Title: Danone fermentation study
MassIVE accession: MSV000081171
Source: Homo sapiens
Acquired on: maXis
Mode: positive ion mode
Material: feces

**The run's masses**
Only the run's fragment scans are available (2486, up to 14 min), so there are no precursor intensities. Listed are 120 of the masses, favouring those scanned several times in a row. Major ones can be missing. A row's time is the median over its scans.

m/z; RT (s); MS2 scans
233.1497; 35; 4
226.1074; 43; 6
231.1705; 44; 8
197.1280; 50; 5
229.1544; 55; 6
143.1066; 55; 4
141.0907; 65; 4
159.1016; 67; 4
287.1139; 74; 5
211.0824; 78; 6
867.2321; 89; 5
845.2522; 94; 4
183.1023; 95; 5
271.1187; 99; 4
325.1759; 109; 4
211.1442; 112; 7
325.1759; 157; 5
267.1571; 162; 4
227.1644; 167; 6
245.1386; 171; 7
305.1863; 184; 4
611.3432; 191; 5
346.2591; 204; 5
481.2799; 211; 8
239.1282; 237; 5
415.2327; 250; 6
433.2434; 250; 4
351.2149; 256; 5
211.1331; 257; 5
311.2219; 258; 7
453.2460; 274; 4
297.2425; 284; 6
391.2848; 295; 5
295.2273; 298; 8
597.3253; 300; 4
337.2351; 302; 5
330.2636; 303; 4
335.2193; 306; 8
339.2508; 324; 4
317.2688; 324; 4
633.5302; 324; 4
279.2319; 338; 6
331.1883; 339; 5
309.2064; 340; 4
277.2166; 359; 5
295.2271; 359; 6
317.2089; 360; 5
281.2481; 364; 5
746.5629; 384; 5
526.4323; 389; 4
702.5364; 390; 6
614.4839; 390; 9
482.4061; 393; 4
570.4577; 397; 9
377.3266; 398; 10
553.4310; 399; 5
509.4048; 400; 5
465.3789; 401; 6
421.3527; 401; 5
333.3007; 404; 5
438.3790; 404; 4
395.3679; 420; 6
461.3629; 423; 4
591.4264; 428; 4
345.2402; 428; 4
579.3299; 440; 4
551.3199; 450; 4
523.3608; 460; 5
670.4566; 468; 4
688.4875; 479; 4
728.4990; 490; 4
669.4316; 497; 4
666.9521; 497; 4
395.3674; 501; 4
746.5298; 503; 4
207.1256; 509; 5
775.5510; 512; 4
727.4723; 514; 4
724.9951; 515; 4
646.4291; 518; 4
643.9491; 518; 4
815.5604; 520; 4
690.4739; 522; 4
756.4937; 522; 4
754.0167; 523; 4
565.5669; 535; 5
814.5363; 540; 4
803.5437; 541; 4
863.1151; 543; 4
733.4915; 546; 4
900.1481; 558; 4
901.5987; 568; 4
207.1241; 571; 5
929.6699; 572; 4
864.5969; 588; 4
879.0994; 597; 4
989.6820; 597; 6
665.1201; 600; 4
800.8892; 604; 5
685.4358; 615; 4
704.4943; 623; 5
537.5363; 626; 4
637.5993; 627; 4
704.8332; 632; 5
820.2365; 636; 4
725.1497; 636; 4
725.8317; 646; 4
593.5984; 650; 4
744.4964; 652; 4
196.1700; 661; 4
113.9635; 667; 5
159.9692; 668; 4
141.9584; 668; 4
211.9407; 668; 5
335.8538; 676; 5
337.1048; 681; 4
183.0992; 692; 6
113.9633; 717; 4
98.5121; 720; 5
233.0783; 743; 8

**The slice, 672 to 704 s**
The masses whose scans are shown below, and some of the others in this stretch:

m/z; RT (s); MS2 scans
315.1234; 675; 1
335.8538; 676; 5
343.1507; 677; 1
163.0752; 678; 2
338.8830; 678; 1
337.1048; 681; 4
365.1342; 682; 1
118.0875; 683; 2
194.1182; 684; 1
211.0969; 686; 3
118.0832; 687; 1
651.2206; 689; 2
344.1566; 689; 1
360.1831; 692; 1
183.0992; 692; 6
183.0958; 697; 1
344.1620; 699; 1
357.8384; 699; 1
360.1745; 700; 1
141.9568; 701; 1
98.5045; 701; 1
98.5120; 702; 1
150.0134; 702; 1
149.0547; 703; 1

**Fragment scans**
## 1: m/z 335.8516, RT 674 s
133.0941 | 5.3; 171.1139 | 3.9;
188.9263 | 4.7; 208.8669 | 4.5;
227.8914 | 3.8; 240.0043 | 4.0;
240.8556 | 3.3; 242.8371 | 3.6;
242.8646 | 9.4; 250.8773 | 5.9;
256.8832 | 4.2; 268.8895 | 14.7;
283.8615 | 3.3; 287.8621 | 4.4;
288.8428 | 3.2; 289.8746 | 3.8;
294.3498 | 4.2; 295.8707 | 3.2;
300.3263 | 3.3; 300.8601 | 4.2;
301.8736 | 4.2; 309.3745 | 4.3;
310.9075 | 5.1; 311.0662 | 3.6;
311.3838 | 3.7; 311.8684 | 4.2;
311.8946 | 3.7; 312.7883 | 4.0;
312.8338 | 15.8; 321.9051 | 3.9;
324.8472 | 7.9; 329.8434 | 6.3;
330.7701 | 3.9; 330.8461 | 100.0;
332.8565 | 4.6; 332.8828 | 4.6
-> Likely inorganic or metal-containing ion.

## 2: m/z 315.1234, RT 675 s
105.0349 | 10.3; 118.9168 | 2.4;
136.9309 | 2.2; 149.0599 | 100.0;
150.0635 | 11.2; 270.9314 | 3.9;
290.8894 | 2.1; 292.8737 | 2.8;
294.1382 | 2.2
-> [M+H]+ of C18H18O5, probably Diethylene glycol dibenzoate, O=C(OCCOCCOC(=O)c1ccccc1)c1ccccc1. This scan alone may not settle the call.
Ranked candidates for C18H18O5 [M+H]+:
  Diethylene glycol dibenzoate, O=C(OCCOCCOC(=O)c1ccccc1)c1ccccc1 83%
  none of these 17%
Peak assignments:
  149.0599 = C9H9O2+ (piece *CCOC(=O)c1ccccc1)

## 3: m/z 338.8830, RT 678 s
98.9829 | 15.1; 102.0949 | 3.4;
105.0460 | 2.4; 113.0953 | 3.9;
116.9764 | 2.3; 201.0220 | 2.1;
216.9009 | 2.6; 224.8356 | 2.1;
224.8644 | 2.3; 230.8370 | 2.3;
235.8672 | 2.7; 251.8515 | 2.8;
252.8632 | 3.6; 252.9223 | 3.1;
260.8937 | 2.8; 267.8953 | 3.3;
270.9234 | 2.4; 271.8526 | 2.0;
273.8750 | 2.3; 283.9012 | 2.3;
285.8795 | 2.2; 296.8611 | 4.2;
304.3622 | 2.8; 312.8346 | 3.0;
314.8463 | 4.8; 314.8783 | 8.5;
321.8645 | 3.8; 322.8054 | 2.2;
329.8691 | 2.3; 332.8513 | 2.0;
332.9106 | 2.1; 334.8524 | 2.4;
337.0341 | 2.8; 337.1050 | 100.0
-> Likely inorganic or metal-containing ion.

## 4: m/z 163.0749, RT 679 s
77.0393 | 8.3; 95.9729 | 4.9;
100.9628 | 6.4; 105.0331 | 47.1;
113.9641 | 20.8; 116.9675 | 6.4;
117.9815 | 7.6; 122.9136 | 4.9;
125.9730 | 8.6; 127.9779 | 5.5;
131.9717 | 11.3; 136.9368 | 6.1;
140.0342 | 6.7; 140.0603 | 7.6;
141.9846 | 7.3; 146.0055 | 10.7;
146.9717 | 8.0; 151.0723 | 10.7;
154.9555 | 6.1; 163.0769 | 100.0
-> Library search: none. Formula: undetermined. By mass alone: 77.0393 C6H5+.

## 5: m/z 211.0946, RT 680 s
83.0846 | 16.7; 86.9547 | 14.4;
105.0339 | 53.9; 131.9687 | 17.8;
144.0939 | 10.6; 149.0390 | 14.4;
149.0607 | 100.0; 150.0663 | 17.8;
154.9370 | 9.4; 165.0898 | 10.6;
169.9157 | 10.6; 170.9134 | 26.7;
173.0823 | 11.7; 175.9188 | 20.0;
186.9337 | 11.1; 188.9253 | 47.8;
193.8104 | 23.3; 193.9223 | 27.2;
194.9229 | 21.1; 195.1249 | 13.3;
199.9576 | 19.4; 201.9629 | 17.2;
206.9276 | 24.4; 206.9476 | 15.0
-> Tentative composition C9H16NaO4+. The call may need more than this one scan. Some main peaks are unassigned, so the spectrum may be mixed.

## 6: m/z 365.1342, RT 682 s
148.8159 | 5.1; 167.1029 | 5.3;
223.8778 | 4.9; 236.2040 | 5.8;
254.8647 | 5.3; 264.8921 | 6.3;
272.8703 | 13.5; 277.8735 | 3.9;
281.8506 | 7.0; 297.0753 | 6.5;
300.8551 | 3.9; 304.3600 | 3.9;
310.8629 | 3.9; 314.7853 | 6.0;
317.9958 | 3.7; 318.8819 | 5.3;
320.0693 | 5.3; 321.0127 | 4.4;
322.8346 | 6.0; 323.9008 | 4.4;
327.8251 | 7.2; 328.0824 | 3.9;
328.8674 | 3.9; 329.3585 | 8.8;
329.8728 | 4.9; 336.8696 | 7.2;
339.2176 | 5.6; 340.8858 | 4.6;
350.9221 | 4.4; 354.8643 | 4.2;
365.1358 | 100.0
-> Tentative composition C20H22NaO5+. Another ion of the same compound would help confirm this.

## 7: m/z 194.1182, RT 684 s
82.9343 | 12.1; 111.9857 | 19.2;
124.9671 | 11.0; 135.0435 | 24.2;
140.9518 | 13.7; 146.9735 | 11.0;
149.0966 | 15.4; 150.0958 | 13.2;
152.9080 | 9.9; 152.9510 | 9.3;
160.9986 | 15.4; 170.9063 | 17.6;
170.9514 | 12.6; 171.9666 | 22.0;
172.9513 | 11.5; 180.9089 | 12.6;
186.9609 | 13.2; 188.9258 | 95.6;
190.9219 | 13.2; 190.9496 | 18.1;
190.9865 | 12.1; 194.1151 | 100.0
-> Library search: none. Formula: undetermined. Neutral losses: CH3NO to 149.0966, C3H9N to 135.0435. By mass alone: 149.0966 C10H13O+.

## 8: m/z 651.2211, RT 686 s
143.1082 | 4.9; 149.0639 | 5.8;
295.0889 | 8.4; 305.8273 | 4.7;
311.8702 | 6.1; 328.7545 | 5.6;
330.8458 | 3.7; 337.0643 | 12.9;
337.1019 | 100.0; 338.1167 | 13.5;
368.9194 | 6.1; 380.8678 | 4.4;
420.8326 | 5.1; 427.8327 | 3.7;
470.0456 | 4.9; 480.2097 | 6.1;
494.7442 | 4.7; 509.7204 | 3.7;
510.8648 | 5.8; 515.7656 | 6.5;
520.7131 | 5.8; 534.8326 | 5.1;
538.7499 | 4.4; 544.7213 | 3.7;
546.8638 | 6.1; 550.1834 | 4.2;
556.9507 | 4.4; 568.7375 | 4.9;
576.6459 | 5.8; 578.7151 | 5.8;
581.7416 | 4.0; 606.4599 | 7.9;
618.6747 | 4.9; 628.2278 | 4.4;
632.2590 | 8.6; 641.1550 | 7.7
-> Tentative composition C36H36NaO10+.

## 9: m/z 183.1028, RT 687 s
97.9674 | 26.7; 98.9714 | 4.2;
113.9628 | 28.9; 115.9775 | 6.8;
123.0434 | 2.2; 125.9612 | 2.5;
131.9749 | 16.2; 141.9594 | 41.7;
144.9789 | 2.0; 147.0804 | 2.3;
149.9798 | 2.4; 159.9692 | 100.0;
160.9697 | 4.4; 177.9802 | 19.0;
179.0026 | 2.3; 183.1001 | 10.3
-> Likely inorganic or metal-containing ion.

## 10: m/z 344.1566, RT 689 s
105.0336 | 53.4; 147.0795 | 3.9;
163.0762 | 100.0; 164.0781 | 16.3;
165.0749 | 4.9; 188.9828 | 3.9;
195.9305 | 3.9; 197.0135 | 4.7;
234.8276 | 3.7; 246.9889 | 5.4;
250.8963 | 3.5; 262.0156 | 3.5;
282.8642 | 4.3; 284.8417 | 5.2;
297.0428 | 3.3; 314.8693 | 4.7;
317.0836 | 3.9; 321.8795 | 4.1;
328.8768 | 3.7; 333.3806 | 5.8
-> Tentatively Di(propylene glycol) dibenzoate, CC(COCC(C)OC(=O)c1ccccc1)OC(=O)c1ccccc1 or a related isomer (C20H22O5, [M+H]+). The selected precursor is its M+1 isotope peak.

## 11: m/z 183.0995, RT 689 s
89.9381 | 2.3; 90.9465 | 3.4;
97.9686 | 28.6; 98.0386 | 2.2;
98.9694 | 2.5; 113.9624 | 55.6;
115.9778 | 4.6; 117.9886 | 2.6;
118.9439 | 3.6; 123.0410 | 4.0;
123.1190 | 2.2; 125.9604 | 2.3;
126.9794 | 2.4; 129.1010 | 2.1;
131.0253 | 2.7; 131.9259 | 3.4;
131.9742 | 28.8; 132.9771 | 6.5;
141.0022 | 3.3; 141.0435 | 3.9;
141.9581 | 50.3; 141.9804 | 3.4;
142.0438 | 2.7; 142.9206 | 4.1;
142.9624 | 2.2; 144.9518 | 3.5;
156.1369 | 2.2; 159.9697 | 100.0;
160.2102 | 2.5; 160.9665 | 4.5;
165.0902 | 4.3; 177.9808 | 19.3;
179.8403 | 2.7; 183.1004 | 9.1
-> Likely inorganic or metal-containing ion.

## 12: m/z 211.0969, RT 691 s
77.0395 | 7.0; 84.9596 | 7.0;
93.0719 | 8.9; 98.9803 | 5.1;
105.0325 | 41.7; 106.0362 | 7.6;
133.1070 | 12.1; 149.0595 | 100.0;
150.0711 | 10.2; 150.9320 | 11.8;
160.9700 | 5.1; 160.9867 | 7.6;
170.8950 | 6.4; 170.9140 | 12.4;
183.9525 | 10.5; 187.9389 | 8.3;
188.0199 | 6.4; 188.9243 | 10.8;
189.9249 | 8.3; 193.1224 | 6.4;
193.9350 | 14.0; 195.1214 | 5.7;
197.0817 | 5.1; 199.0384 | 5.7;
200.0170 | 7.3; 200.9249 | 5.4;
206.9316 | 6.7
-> Tentative composition C11H15O4+.
Ranked candidates for C11H14O4 [M+H]+:
  2-(2-Hydroxyethoxy)ethyl benzoate, O=C(OCCOCCO)c1ccccc1 25%
  none of these 75%
Peak assignments:
  77.0395 = C6H5+
  105.0325 = C7H5O+
  149.0595 = C9H9O2+
  197.0817 = C10H13O4+

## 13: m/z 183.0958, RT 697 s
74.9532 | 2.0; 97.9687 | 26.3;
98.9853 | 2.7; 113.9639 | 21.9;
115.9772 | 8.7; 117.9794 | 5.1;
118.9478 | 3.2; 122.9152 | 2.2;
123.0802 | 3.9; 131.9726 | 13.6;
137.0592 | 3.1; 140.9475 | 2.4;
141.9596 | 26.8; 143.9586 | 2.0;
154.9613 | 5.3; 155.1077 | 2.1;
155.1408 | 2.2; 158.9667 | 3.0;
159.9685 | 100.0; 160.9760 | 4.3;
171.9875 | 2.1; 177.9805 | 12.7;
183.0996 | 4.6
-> Likely inorganic or metal-containing ion.

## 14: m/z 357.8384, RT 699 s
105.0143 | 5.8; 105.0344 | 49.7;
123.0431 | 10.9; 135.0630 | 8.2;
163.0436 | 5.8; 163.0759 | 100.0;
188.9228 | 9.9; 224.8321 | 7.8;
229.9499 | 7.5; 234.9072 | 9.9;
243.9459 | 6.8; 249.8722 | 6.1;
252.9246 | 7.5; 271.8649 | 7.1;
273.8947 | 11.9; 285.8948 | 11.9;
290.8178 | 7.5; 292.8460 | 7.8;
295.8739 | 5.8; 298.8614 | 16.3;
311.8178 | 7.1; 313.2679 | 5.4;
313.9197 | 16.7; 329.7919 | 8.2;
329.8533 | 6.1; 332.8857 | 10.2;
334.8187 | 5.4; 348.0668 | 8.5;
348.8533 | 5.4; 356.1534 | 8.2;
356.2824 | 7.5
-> Likely inorganic or metal-containing ion.

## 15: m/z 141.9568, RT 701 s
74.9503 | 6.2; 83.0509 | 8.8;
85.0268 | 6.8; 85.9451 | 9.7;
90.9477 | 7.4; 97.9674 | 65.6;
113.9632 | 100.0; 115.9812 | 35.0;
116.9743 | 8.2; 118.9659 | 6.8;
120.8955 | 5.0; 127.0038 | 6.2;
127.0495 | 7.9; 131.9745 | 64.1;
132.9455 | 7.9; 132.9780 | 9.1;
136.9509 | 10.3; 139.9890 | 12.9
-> Likely inorganic or metal-containing ion.

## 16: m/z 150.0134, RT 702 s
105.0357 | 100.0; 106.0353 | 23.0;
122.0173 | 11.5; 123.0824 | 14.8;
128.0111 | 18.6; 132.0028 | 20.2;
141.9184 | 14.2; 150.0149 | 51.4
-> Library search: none. Formula: undetermined. Neutral losses: H2O to 132.0028, CO to 122.0173.

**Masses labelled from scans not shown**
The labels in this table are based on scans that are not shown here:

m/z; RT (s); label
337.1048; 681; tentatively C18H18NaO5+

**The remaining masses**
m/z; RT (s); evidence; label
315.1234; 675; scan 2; likely Diethylene glycol dibenzoate, C18H18O5 [M+H]+, usually a lab contaminant
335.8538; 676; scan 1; probably an inorganic or metal-containing ion
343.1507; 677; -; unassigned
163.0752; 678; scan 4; unassigned
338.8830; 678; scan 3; probably an inorganic or metal-containing ion
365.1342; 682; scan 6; tentatively C20H22NaO5+
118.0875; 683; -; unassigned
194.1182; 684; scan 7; unassigned
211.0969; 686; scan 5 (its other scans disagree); tentatively C9H16NaO4+ (the spectrum may be mixed)
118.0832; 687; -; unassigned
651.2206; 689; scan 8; tentatively C36H36NaO10+
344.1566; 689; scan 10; perhaps an isotope peak of C20H23O5+
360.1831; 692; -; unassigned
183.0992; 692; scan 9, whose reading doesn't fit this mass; unassigned
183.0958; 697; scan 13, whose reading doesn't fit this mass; unassigned
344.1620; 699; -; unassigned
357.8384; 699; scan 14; probably an inorganic or metal-containing ion
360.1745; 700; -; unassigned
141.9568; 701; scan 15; probably an inorganic or metal-containing ion
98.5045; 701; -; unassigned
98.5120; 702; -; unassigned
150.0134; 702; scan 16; unassigned
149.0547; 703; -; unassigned